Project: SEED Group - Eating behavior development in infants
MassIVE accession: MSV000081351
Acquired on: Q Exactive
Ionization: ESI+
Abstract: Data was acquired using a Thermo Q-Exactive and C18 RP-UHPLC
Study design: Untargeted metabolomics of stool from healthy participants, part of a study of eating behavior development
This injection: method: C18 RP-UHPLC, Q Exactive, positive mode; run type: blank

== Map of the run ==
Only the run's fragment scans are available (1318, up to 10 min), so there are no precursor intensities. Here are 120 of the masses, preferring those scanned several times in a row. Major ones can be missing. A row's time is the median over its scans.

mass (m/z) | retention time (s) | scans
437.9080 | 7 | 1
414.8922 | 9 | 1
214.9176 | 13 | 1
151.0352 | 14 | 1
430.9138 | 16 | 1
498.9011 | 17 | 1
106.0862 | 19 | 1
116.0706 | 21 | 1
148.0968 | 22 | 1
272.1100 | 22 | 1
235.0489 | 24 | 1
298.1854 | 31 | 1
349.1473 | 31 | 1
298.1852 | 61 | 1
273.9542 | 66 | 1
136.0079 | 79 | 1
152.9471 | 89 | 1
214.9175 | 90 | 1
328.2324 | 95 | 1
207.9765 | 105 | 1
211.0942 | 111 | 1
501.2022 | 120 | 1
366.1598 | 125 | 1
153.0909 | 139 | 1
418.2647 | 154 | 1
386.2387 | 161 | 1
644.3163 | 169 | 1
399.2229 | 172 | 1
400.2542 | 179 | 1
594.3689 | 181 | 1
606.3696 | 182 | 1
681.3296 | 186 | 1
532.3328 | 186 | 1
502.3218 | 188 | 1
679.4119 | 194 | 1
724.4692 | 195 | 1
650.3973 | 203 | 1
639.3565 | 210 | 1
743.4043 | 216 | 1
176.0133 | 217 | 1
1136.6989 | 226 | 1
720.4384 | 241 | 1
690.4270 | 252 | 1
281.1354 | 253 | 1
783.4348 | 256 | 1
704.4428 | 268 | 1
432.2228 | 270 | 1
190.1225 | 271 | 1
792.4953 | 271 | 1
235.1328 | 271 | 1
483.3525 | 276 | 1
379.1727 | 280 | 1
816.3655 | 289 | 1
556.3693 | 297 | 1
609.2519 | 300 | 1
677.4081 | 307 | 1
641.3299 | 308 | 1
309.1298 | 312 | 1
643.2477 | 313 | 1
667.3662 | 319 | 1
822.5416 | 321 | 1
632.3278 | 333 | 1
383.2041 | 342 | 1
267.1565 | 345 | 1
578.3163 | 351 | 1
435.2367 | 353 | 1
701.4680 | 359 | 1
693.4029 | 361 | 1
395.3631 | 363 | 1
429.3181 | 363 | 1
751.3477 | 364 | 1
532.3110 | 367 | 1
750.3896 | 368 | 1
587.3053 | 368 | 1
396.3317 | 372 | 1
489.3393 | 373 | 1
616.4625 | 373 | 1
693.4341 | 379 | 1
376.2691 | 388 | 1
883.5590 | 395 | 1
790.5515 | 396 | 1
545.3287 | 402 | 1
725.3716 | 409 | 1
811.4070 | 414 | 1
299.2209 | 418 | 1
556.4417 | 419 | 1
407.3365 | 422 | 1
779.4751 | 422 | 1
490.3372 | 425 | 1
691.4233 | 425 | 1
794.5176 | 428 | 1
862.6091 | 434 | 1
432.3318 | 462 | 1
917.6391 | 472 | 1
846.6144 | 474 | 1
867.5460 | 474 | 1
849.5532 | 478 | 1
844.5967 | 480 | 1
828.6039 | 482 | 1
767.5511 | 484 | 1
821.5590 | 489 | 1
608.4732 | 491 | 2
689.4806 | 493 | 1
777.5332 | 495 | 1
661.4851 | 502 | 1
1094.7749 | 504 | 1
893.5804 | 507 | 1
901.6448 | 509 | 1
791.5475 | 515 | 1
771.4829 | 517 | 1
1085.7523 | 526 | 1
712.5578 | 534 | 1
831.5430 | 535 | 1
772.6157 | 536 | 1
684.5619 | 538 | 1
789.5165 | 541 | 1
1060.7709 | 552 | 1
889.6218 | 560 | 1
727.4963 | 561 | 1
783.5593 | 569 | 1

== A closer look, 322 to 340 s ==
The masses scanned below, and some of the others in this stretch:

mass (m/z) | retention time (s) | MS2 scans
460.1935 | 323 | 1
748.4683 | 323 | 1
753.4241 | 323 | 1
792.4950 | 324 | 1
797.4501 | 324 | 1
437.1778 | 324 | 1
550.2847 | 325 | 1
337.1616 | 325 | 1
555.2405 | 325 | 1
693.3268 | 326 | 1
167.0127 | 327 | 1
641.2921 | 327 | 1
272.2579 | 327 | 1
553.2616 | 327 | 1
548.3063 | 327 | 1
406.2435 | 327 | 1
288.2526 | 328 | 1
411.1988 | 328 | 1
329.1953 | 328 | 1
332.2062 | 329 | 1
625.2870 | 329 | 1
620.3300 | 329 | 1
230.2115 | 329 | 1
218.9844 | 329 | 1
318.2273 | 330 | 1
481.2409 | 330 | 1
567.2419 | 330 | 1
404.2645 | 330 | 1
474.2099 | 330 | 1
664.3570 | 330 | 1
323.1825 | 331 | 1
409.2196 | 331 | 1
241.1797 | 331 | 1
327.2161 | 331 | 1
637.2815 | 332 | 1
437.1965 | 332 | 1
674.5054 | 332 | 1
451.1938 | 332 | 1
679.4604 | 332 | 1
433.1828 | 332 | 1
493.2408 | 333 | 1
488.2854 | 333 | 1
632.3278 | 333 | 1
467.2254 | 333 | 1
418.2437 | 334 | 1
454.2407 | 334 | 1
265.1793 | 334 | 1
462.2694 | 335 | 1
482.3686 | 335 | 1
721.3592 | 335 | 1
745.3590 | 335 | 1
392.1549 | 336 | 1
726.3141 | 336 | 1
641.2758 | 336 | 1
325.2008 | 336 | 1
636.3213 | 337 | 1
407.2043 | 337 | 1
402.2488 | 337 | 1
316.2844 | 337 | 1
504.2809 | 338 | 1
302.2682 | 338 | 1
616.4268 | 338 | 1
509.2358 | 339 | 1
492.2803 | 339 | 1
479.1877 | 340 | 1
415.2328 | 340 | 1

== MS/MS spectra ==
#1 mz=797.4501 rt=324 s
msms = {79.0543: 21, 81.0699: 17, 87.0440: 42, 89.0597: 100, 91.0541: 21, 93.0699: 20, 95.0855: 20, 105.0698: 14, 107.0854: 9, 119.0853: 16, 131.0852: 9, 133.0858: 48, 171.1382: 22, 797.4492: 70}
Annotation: Likely formula C36H70O17 ([M+Na]+, ion C36H70NaO17+). Confidence 0.88. Likely class: Carboxylic acids and derivatives. This ion alone may not settle the call.
Peaks: 797.4492 C36H70NaO17+ (precursor); 171.1382 C10H19O2+; 131.0852 C10H11+; 119.0853 C9H11+; 107.0854 C8H11+; 105.0698 C8H9+; 95.0855 C7H11+; 93.0699 C7H9+; 91.0541 C7H7+; 89.0597 C4H9O2+; 87.0440 C4H7O2+; 81.0699 C6H9+; 79.0543 C6H7+

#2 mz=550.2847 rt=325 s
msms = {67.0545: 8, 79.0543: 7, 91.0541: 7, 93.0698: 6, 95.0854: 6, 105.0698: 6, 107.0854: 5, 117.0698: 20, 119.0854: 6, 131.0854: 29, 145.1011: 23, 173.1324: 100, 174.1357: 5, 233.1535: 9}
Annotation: Likely formula C25H40O12 ([M+NH4]+, ion C25H44NO12+). Confidence 0.79.
Peaks: 233.1535 C15H21O2+; 173.1324 C13H17+; 145.1011 C11H13+; 131.0854 C10H11+; 119.0854 C9H11+; 117.0698 C9H9+; 107.0854 C8H11+; 105.0698 C8H9+; 95.0854 C7H11+; 93.0698 C7H9+; 91.0541 C7H7+; 79.0543 C6H7+; 67.0545 C5H7+

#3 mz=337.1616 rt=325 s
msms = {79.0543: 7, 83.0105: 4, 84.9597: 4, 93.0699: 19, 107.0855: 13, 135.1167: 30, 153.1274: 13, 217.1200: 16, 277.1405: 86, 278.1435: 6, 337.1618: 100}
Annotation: Likely formula C16H26O6 ([M+Na]+, ion C16H26NaO6+). Confidence 0.74.
Structure candidates for C16H26O6 [M+Na]+, most likely first: CC(=O)OCC(C)C1CC(OC(C)=O)C(C)C1COC(C)=O 24%; CC(=O)OCC1(C)CCCC(OC(C)=O)C1(C)COC(C)=O 11%; CC(=O)OC1CC(C)(C(C)C)CC(OC(C)=O)C1OC(C)=O 8%; CC(=O)OCC(OC(C)=O)C(C)(C)C(C=C(C)C)OC(C)=O 8%; none of these 49%
Peaks: 337.1618 C16H26NaO6+ (precursor); 277.1405 C14H22NaO4+ (C2H4O2 lost); 217.1200 C12H18NaO2+; 153.1274 C10H17O+; 135.1167 C10H15+; 107.0855 C8H11+; 93.0699 C7H9+; 83.0105 C2H4NaO2+; 79.0543 C6H7+

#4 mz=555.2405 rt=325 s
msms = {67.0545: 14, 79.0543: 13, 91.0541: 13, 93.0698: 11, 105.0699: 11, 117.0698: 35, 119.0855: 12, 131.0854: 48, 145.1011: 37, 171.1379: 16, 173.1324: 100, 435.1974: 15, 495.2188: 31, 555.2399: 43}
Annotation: Elutes with scan 2, and together they fit one molecule, C25H40O12, as [M+NH4]+ there and [M+Na]+ here. That would make the ion C25H40NaO12+.
Peaks: 555.2399 C25H40NaO12+ (precursor); 495.2188 C23H36NaO10+ (C2H4O2 lost); 173.1324 C13H17+; 171.1379 C10H19O2+; 145.1011 C11H13+; 131.0854 C10H11+; 119.0855 C9H11+; 117.0698 C9H9+; 105.0699 C8H9+; 93.0698 C7H9+; 91.0541 C7H7+; 79.0543 C6H7+; 67.0545 C5H7+

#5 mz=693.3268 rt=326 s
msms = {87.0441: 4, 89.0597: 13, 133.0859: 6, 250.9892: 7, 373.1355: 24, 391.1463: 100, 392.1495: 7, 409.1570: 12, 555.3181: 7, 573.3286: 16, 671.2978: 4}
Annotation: Small ions: 89.0597 C4H9O2+. Formula: undetermined. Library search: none.

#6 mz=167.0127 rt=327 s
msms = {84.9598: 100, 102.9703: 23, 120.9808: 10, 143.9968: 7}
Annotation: Probably not a sample metabolite as such: calcium adduct ion, CaC5H7N2O2+. Confidence 0.89.

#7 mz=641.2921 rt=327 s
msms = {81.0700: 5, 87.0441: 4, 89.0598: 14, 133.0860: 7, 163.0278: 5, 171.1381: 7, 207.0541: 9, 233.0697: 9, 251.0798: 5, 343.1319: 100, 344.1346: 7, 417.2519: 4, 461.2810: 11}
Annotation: Small ions: 171.1381 C10H19O2+, 89.0598 C4H9O2+, 81.0700 C6H9+. Formula: undetermined. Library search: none.

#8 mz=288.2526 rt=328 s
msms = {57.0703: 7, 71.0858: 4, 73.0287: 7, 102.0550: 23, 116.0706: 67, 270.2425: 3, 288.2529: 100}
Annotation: [M+H]+ of C16H33NO3; probably 2-(dodecylamino)-3-hydroxybutanoic acid, CCCCCCCCCCCCNC(C(=O)O)C(C)O or a near isomer. Confidence 0.77.
Structure candidates for C16H33NO3 [M+H]+, most likely first: 2-(dodecylamino)-3-hydroxybutanoic acid, CCCCCCCCCCCCNC(C(=O)O)C(C)O 34%; 3-[2-hydroxydodecyl(methyl)amino]propanoic acid, CCCCCCCCCCC(O)CN(C)CCC(=O)O 6%; none of these 60%
Peaks: 288.2529 C16H34NO3+ (precursor); 270.2425 C16H32NO2+ (H2O lost); 116.0706 C5H10NO2+; 102.0550 C4H8NO2+; 73.0287 C3H5O2+; 71.0858 C5H11+; 57.0703 C4H9+

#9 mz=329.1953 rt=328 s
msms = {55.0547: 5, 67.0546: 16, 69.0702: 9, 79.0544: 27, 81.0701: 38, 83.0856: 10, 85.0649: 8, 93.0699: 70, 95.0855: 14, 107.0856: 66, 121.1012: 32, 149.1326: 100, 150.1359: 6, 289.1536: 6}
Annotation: Likely formula C17H28O6 ([M+H]+, ion C17H29O6+). Confidence 0.87. Likely class: Carboxylic acids and derivatives.
Peaks: 149.1326 C11H17+; 121.1012 C9H13+; 107.0856 C8H11+; 95.0855 C7H11+; 93.0699 C7H9+; 85.0649 C5H9O+; 83.0856 C6H11+; 81.0701 C6H9+; 79.0544 C6H7+; 69.0702 C5H9+; 67.0546 C5H7+; 55.0547 C4H7+

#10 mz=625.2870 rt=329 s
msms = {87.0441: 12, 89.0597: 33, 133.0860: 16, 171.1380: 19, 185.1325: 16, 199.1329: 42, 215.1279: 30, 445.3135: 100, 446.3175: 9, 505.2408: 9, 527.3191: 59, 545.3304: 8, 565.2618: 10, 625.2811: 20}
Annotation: Likely formula C26H50O13S ([M+Na]+, ion C26H50NaO13S+). This ion alone may not settle the call. Confidence 0.79.
Peaks: 625.2811 C26H50NaO13S+ (precursor); 545.3304 C26H50NaO10+ (SO3 lost); 527.3191 C26H48NaO9+ (H2O4S lost); 445.3135 C22H46NaO7+; 215.1279 C11H19O4+; 199.1329 C11H19O3+; 185.1325 C14H17+; 171.1380 C10H19O2+; 89.0597 C4H9O2+; 87.0441 C4H7O2+

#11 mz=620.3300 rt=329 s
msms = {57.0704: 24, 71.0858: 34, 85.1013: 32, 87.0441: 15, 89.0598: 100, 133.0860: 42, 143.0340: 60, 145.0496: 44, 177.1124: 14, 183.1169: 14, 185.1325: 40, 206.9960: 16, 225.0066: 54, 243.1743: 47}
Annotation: Appears at about the same time as scan 10, and together they fit one molecule, C26H50O13S, as [M+Na]+ there and [M+NH4]+ here. That would make the ion C26H54NO13S+.
Peaks: 243.1743 C17H23O+; 225.0066 C6H9O7S+; 206.9960 C6H7O6S+; 185.1325 C14H17+; 183.1169 C14H15+; 145.0496 C6H9O4+; 143.0340 C6H7O4+; 89.0598 C4H9O2+; 87.0441 C4H7O2+; 85.1013 C6H13+; 71.0858 C5H11+; 57.0704 C4H9+

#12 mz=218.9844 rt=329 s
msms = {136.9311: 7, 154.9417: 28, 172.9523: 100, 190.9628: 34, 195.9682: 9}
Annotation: Reads as inorganic or metal-containing ion. Confidence 0.80.

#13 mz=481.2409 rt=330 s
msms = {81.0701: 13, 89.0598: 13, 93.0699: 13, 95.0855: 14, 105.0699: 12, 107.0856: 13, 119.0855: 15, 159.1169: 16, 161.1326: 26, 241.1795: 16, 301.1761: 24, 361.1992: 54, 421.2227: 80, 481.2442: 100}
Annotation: Small ions: 161.1326 C12H17+, 159.1169 C12H15+, 119.0855 C9H11+, 107.0856 C8H11+, 105.0699 C8H9+, 95.0855 C7H11+, 93.0699 C7H9+, 89.0598 C4H9O2+, 81.0701 C6H9+. Tentative formulas, best first: C23H38NaO9+, score 0.22. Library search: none.

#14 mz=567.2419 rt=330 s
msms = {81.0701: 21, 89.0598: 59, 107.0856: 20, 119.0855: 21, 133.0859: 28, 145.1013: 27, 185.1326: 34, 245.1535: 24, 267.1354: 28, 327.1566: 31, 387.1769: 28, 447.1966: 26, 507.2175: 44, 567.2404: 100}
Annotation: Tentative composition C26H40NaO12+. Confidence 0.59.
Peaks: 567.2404 C26H40NaO12+ (precursor); 387.1769 C20H28NaO6+; 327.1566 C18H24NaO4+; 267.1354 C16H20NaO2+; 245.1535 C16H21O2+; 185.1326 C14H17+; 145.1013 C11H13+; 119.0855 C9H11+; 107.0856 C8H11+; 89.0598 C4H9O2+; 81.0701 C6H9+

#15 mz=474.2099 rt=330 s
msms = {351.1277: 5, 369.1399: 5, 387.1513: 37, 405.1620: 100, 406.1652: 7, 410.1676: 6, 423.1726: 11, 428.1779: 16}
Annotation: Tentative composition C20H37KNO9+. This ion alone may not settle the call. Some main peaks are unassigned, so the spectrum may be mixed.

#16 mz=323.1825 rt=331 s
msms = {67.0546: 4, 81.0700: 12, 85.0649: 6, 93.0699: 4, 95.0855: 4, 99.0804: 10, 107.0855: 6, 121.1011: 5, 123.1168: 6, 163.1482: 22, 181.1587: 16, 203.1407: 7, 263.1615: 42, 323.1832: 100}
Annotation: Likely formula C16H28O5 ([M+Na]+, ion C16H28NaO5+). Confidence 0.78.
Peaks: 323.1832 C16H28NaO5+ (precursor); 263.1615 C14H24NaO3+ (C2H4O2 lost); 203.1407 C12H20NaO+; 181.1587 C12H21O+; 163.1482 C12H19+; 123.1168 C9H15+; 121.1011 C9H13+; 107.0855 C8H11+; 99.0804 C6H11O+; 95.0855 C7H11+; 93.0699 C7H9+; 85.0649 C5H9O+; 81.0700 C6H9+; 67.0546 C5H7+

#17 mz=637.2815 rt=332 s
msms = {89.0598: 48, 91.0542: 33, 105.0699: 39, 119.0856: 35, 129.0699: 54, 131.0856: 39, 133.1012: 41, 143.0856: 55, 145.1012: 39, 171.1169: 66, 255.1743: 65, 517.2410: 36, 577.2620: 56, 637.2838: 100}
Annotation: Tentative composition C30H46NaO13+. Confidence 0.56.
Peaks: 637.2838 C30H46NaO13+ (precursor); 577.2620 C28H42NaO11+ (C2H4O2 lost); 517.2410 C26H38NaO9+; 255.1743 C18H23O+; 171.1169 C13H15+; 145.1012 C11H13+; 143.0856 C11H11+; 131.0856 C10H11+; 129.0699 C10H9+; 119.0856 C9H11+; 105.0699 C8H9+; 91.0542 C7H7+; 89.0598 C4H9O2+

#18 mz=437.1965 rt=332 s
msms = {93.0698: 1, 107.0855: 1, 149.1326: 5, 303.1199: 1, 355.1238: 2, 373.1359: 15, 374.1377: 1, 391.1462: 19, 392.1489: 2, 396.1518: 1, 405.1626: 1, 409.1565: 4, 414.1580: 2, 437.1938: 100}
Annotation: Small ions: 149.1326 C11H17+, 107.0855 C8H11+, 93.0698 C7H9+. Formula: undetermined. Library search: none.

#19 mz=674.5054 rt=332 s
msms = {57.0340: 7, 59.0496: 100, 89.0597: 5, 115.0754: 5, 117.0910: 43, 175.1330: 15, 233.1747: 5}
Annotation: Best structure, with high confidence: PPG (11), CC(O)COC(C)COC(C)COC(C)COC(C)COC(C)COC(C)COC(C)COC(C)COC(C)COC(C)CO (C33H68O12, [M+NH4]+). Confidence 0.94. Likely class: Organooxygen compounds.
Structure candidates for C33H68O12 [M+NH4]+, most likely first: PPG (11), CC(O)COC(C)COC(C)COC(C)COC(C)COC(C)COC(C)COC(C)COC(C)COC(C)COC(C)CO 94%; none of these 6%
Peaks: 233.1747 C12H25O4+; 175.1330 C9H19O3+; 117.0910 C6H13O2+; 115.0754 C6H11O2+; 89.0597 C4H9O2+ (*COC(C)CO); 59.0496 C3H7O+; 57.0340 C3H5O+

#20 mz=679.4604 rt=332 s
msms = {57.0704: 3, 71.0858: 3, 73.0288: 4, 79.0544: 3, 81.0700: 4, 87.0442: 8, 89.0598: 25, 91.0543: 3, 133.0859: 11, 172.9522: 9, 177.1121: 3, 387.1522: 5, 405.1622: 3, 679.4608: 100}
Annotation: Elutes with scan 19, and together they fit one molecule, C33H68O12, as [M+NH4]+ there and [M+Na]+ here. Tentatively PPG (11), CC(O)COC(C)COC(C)COC(C)COC(C)COC(C)COC(C)COC(C)COC(C)COC(C)COC(C)CO (C33H68O12, [M+Na]+). This ion alone may not settle the call. Confidence 0.61.
Peaks: 679.4608 C33H68NaO12+ (precursor); 91.0543 C7H7+; 89.0598 C4H9O2+; 87.0442 C4H7O2+; 81.0700 C6H9+; 79.0544 C6H7+; 73.0288 C3H5O2+; 71.0858 C5H11+; 57.0704 C4H9+

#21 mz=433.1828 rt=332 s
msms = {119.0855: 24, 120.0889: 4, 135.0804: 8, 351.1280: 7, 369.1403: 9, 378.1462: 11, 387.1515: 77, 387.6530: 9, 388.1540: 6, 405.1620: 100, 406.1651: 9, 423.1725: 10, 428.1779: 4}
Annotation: Small ions: 135.0804 C9H11O+, 119.0855 C9H11+. Formula: undetermined. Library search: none.

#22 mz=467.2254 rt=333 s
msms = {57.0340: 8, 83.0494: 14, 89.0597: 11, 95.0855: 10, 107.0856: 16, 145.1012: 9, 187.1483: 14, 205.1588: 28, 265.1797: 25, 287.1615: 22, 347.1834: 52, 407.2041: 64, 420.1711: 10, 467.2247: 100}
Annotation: Likely formula C22H36O9 ([M+Na]+, ion C22H36NaO9+). Confidence 0.88.
Peaks: 467.2247 C22H36NaO9+ (precursor); 407.2041 C20H32NaO7+ (C2H4O2 lost); 347.1834 C18H28NaO5+; 287.1615 C16H24NaO3+; 265.1797 C16H25O3+; 205.1588 C14H21O+; 187.1483 C14H19+; 145.1012 C11H13+; 107.0856 C8H11+; 95.0855 C7H11+; 89.0597 C4H9O2+; 83.0494 C5H7O+; 57.0340 C3H5O+

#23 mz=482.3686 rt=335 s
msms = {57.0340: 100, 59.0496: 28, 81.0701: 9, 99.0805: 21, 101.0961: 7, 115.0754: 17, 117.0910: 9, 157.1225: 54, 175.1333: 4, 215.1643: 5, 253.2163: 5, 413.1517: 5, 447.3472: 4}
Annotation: Likely formula C24H48O8 ([M+NH4]+, ion C24H52NO8+). Confidence 0.88.
Structure candidates for C24H48O8 [M+NH4]+, most likely first: C=CCOCC(C)OCC(C)OCC(C)OCC(C)OCC(C)OCC(C)OCC(C)O (in silico) 10%; 1,5,9,13,17,21,25,29-octaoxacyclodotriacontane, C1COCCCOCCCOCCCOCCCOCCCOCCCOCCCOC1 8%; none of these 82%
Peaks: 253.2163 C16H29O2+; 215.1643 C12H23O3+; 175.1333 C9H19O3+; 157.1225 C9H17O2+; 117.0910 C6H13O2+; 115.0754 C6H11O2+; 101.0961 C6H13O+; 99.0805 C6H11O+; 81.0701 C6H9+; 59.0496 C3H7O+; 57.0340 C3H5O+

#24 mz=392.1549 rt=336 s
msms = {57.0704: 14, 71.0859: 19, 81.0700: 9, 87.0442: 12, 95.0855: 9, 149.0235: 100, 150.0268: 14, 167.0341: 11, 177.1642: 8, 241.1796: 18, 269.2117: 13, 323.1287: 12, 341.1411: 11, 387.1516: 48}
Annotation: Small ions: 95.0855 C7H11+, 87.0442 C4H7O2+, 81.0700 C6H9+, 71.0859 C5H11+. Formula: undetermined. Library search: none.

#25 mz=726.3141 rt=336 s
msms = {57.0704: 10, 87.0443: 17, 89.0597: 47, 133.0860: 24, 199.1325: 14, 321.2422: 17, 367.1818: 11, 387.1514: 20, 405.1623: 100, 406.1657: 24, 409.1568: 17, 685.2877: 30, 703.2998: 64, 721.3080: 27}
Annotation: Small ions: 89.0597 C4H9O2+, 87.0443 C4H7O2+. Formula: undetermined. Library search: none.

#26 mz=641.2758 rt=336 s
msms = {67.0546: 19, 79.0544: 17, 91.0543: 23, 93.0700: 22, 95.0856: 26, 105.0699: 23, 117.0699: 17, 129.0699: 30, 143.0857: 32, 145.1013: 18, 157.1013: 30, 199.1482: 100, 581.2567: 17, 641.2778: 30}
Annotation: Tentative formulas, best first: C26H45N2O16+, score 0.54; C38H41O9+, score 0.13. Assuming C26H45N2O16+: assigned product ions: 581.2567 C24H41N2O14+, 199.1482 C15H19+, 157.1013 C12H13+, 145.1013 C11H13+, 143.0857 C11H11+, 129.0699 C10H9+, 117.0699 C9H9+, 105.0699 C8H9+, 95.0856 C7H11+, 93.0700 C7H9+, 91.0543 C7H7+, 79.0544 C6H7+, 67.0546 C5H7+. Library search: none.

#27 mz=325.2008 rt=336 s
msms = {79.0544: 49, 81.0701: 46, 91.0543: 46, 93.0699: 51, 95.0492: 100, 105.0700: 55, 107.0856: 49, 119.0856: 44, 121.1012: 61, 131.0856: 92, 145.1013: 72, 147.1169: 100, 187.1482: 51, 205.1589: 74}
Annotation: Likely formula C18H28O5 ([M+H]+, ion C18H29O5+). A better scan would help confirm this. Confidence 0.75.
Peaks: 205.1589 C14H21O+; 187.1482 C14H19+; 147.1169 C11H15+; 145.1013 C11H13+; 131.0856 C10H11+; 121.1012 C9H13+; 119.0856 C9H11+; 107.0856 C8H11+; 105.0700 C8H9+; 95.0492 C6H7O+; 93.0699 C7H9+; 91.0543 C7H7+; 81.0701 C6H9+; 79.0544 C6H7+

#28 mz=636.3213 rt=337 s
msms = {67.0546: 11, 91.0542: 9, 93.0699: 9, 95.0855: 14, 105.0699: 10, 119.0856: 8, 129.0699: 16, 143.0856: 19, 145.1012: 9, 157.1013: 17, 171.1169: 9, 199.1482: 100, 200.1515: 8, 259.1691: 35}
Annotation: Small ions: 171.1169 C13H15+, 157.1013 C12H13+, 145.1012 C11H13+, 143.0856 C11H11+, 129.0699 C10H9+, 119.0856 C9H11+, 105.0699 C8H9+, 95.0855 C7H11+, 93.0699 C7H9+, 91.0542 C7H7+, 67.0546 C5H7+. Tentative formulas, best first: C29H50NO14+, score 0.35. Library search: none.

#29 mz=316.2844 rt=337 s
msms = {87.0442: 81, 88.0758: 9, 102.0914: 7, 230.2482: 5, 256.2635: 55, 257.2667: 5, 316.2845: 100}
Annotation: Tentatively 2-[dodecyl(2-hydroxyethyl)amino]ethyl acetate, CCCCCCCCCCCCN(CCO)CCOC(C)=O or a related isomer (C18H37NO3, [M+H]+). Confidence 0.58.
Peaks: 316.2845 C18H38NO3+ (precursor); 256.2635 C16H34NO+ (C2H4O2 lost); 230.2482 C14H32NO+ (C4H6O2 lost); 102.0914 C5H12NO+; 88.0758 C4H10NO+; 87.0442 C4H7O2+

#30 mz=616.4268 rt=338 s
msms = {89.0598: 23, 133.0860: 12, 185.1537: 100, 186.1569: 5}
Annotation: Tentatively CCCCCCCCC(=O)OCCOCCOCCOCCOCCOCCOCCOCCOCCOCCO (C29H58O12, [M+NH4]+). Confidence 0.64. Likely class: Fatty Acyls.
Structure candidates for C29H58O12 [M+NH4]+, most likely first: CCCCCCCCC(=O)OCCOCCOCCOCCOCCOCCOCCOCCOCCOCCO 64%; none of these 36%
Peaks: 185.1537 C11H21O2+; 89.0598 C4H9O2+

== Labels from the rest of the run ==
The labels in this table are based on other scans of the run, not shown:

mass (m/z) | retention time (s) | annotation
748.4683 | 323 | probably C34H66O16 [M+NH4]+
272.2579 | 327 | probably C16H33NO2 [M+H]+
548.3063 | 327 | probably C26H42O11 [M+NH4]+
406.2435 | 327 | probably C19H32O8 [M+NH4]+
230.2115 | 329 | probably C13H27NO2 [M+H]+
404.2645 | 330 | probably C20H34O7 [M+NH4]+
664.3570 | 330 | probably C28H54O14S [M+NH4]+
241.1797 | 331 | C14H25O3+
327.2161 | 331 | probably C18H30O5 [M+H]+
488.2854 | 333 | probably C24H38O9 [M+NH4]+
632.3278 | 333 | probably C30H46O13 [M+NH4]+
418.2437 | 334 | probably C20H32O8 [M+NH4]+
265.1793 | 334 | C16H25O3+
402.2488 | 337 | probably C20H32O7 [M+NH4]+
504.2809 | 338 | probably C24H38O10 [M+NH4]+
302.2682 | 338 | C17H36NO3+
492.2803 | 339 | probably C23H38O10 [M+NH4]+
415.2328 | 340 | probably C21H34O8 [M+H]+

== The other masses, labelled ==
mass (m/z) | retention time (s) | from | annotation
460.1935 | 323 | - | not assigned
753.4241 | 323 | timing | probably [M+Na]+ of the molecule that gives 748.4683 (C34H66O16)
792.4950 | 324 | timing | probably [M+NH4]+ of the molecule that gives 797.4501 (C36H70O17)
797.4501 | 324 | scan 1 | probably C36H70O17 [M+Na]+
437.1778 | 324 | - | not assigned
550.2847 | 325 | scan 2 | probably C25H40O12 [M+NH4]+
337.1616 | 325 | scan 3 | probably C16H26O6 [M+Na]+
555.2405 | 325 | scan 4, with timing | probably [M+Na]+ of the molecule that gives 550.2847 (C25H40O12)
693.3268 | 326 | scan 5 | not assigned
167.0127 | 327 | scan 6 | probably a calcium adduct ion
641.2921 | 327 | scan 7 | not assigned
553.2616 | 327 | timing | probably [M+Na]+ of the molecule that gives 548.3063 (C26H42O11)
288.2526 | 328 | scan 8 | likely 2-(dodecylamino)-3-hydroxybutanoic acid or an isomer, C16H33NO3 [M+H]+
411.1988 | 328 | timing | probably [M+Na]+ of the molecule that gives 406.2435 (C19H32O8)
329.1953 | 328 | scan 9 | probably C17H28O6 [M+H]+
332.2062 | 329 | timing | probably [M+NH4]+ of the molecule that gives 337.1616 (C16H26O6)
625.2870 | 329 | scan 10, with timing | probably [M+Na]+ of the molecule that gives 620.3300 (C26H50O13S)
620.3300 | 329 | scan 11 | probably C26H50O13S [M+NH4]+
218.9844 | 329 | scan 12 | probably an inorganic or metal-containing ion
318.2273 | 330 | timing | probably [M+NH4]+ of the molecule that gives 323.1825 (C16H28O5)
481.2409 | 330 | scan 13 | not assigned
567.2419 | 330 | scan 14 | tentatively C26H40NaO12+
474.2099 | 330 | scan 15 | tentatively C20H37KNO9+ (the spectrum may be mixed)
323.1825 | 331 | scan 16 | probably C16H28O5 [M+Na]+
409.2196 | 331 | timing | probably [M+Na]+ of the molecule that gives 404.2645 (C20H34O7)
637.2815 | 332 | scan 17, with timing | probably [M+Na]+ of the molecule that gives 632.3278 (C30H46O13)
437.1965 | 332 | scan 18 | not assigned
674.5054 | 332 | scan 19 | PPG (11), C33H68O12 [M+NH4]+, usually a lab contaminant
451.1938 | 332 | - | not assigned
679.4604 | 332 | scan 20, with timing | probably [M+Na]+ of the molecule that gives 674.5054 (PPG (11)), usually a lab contaminant
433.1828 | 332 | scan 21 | not assigned
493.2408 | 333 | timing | probably [M+Na]+ of the molecule that gives 488.2854 (C24H38O9)
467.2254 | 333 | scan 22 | probably C22H36O9 [M+Na]+
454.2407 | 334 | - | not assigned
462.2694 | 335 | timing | probably [M+NH4]+ of the molecule that gives 467.2254 (C22H36O9)
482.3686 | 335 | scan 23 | probably C24H48O8 [M+NH4]+
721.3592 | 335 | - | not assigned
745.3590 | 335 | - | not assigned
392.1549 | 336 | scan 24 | not assigned
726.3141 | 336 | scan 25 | not assigned
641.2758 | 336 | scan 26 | not assigned
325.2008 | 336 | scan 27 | probably C18H28O5 [M+H]+
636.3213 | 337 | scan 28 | not assigned
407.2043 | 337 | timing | probably [M+Na]+ of the molecule that gives 402.2488 (C20H32O7)
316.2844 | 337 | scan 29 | tentatively 2-[dodecyl(2-hydroxyethyl)amino]ethyl acetate or an isomer, C18H37NO3 [M+H]+, usually a lab contaminant
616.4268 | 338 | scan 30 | tentatively CCCCCCCCC(=O)OCCOCCOCCOCCOCCOCCOCCOCCOCCOCCO, C29H58O12 [M+NH4]+, usually a lab contaminant
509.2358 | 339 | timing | probably [M+Na]+ of the molecule that gives 504.2809 (C24H38O10)
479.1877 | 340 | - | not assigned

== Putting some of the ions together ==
- At 323 s, 2 masses probably come from one molecule, C34H66O16: 748.4683 [M+NH4]+ and 753.4241 [M+Na]+.
- At 324 s, 2 masses probably come from one molecule, C36H70O17: 797.4501 [M+Na]+ and 792.4950 [M+NH4]+.
- At 325 s, 2 masses probably come from one molecule, C25H40O12: 550.2847 [M+NH4]+ and 555.2405 [M+Na]+.
- At 325 s, 2 masses probably come from one molecule, C16H26O6: 337.1616 [M+Na]+ and 332.2062 [M+NH4]+.
- At 327 s, 2 masses probably come from one molecule, C26H42O11: 548.3063 [M+NH4]+ and 553.2616 [M+Na]+.
- At 327 s, 2 masses probably come from one molecule, C19H32O8: 406.2435 [M+NH4]+ and 411.1988 [M+Na]+.
- At 329 s, 2 masses probably come from one molecule, C26H50O13S: 620.3300 [M+NH4]+ and 625.2870 [M+Na]+.
- At 330 s, 2 masses probably come from one molecule, C20H34O7: 404.2645 [M+NH4]+ and 409.2196 [M+Na]+.
- At 331 s, 2 masses probably come from one molecule, C16H28O5: 323.1825 [M+Na]+ and 318.2273 [M+NH4]+.
- At 332 s, 2 masses probably come from one molecule, PPG (11) (C33H68O12), usually a lab contaminant: 674.5054 [M+NH4]+ and 679.4604 [M+Na]+.
- At 333 s, 2 masses probably come from one molecule, C24H38O9: 488.2854 [M+NH4]+ and 493.2408 [M+Na]+.
- At 333 s, 2 masses probably come from one molecule, C30H46O13: 632.3278 [M+NH4]+ and 637.2815 [M+Na]+.
- At 333 s, 2 masses probably come from one molecule, C22H36O9: 467.2254 [M+Na]+ and 462.2694 [M+NH4]+.
- At 337 s, 2 masses probably come from one molecule, C20H32O7: 402.2488 [M+NH4]+ and 407.2043 [M+Na]+.
- At 338 s, 2 masses probably come from one molecule, C24H38O10: 504.2809 [M+NH4]+ and 509.2358 [M+Na]+.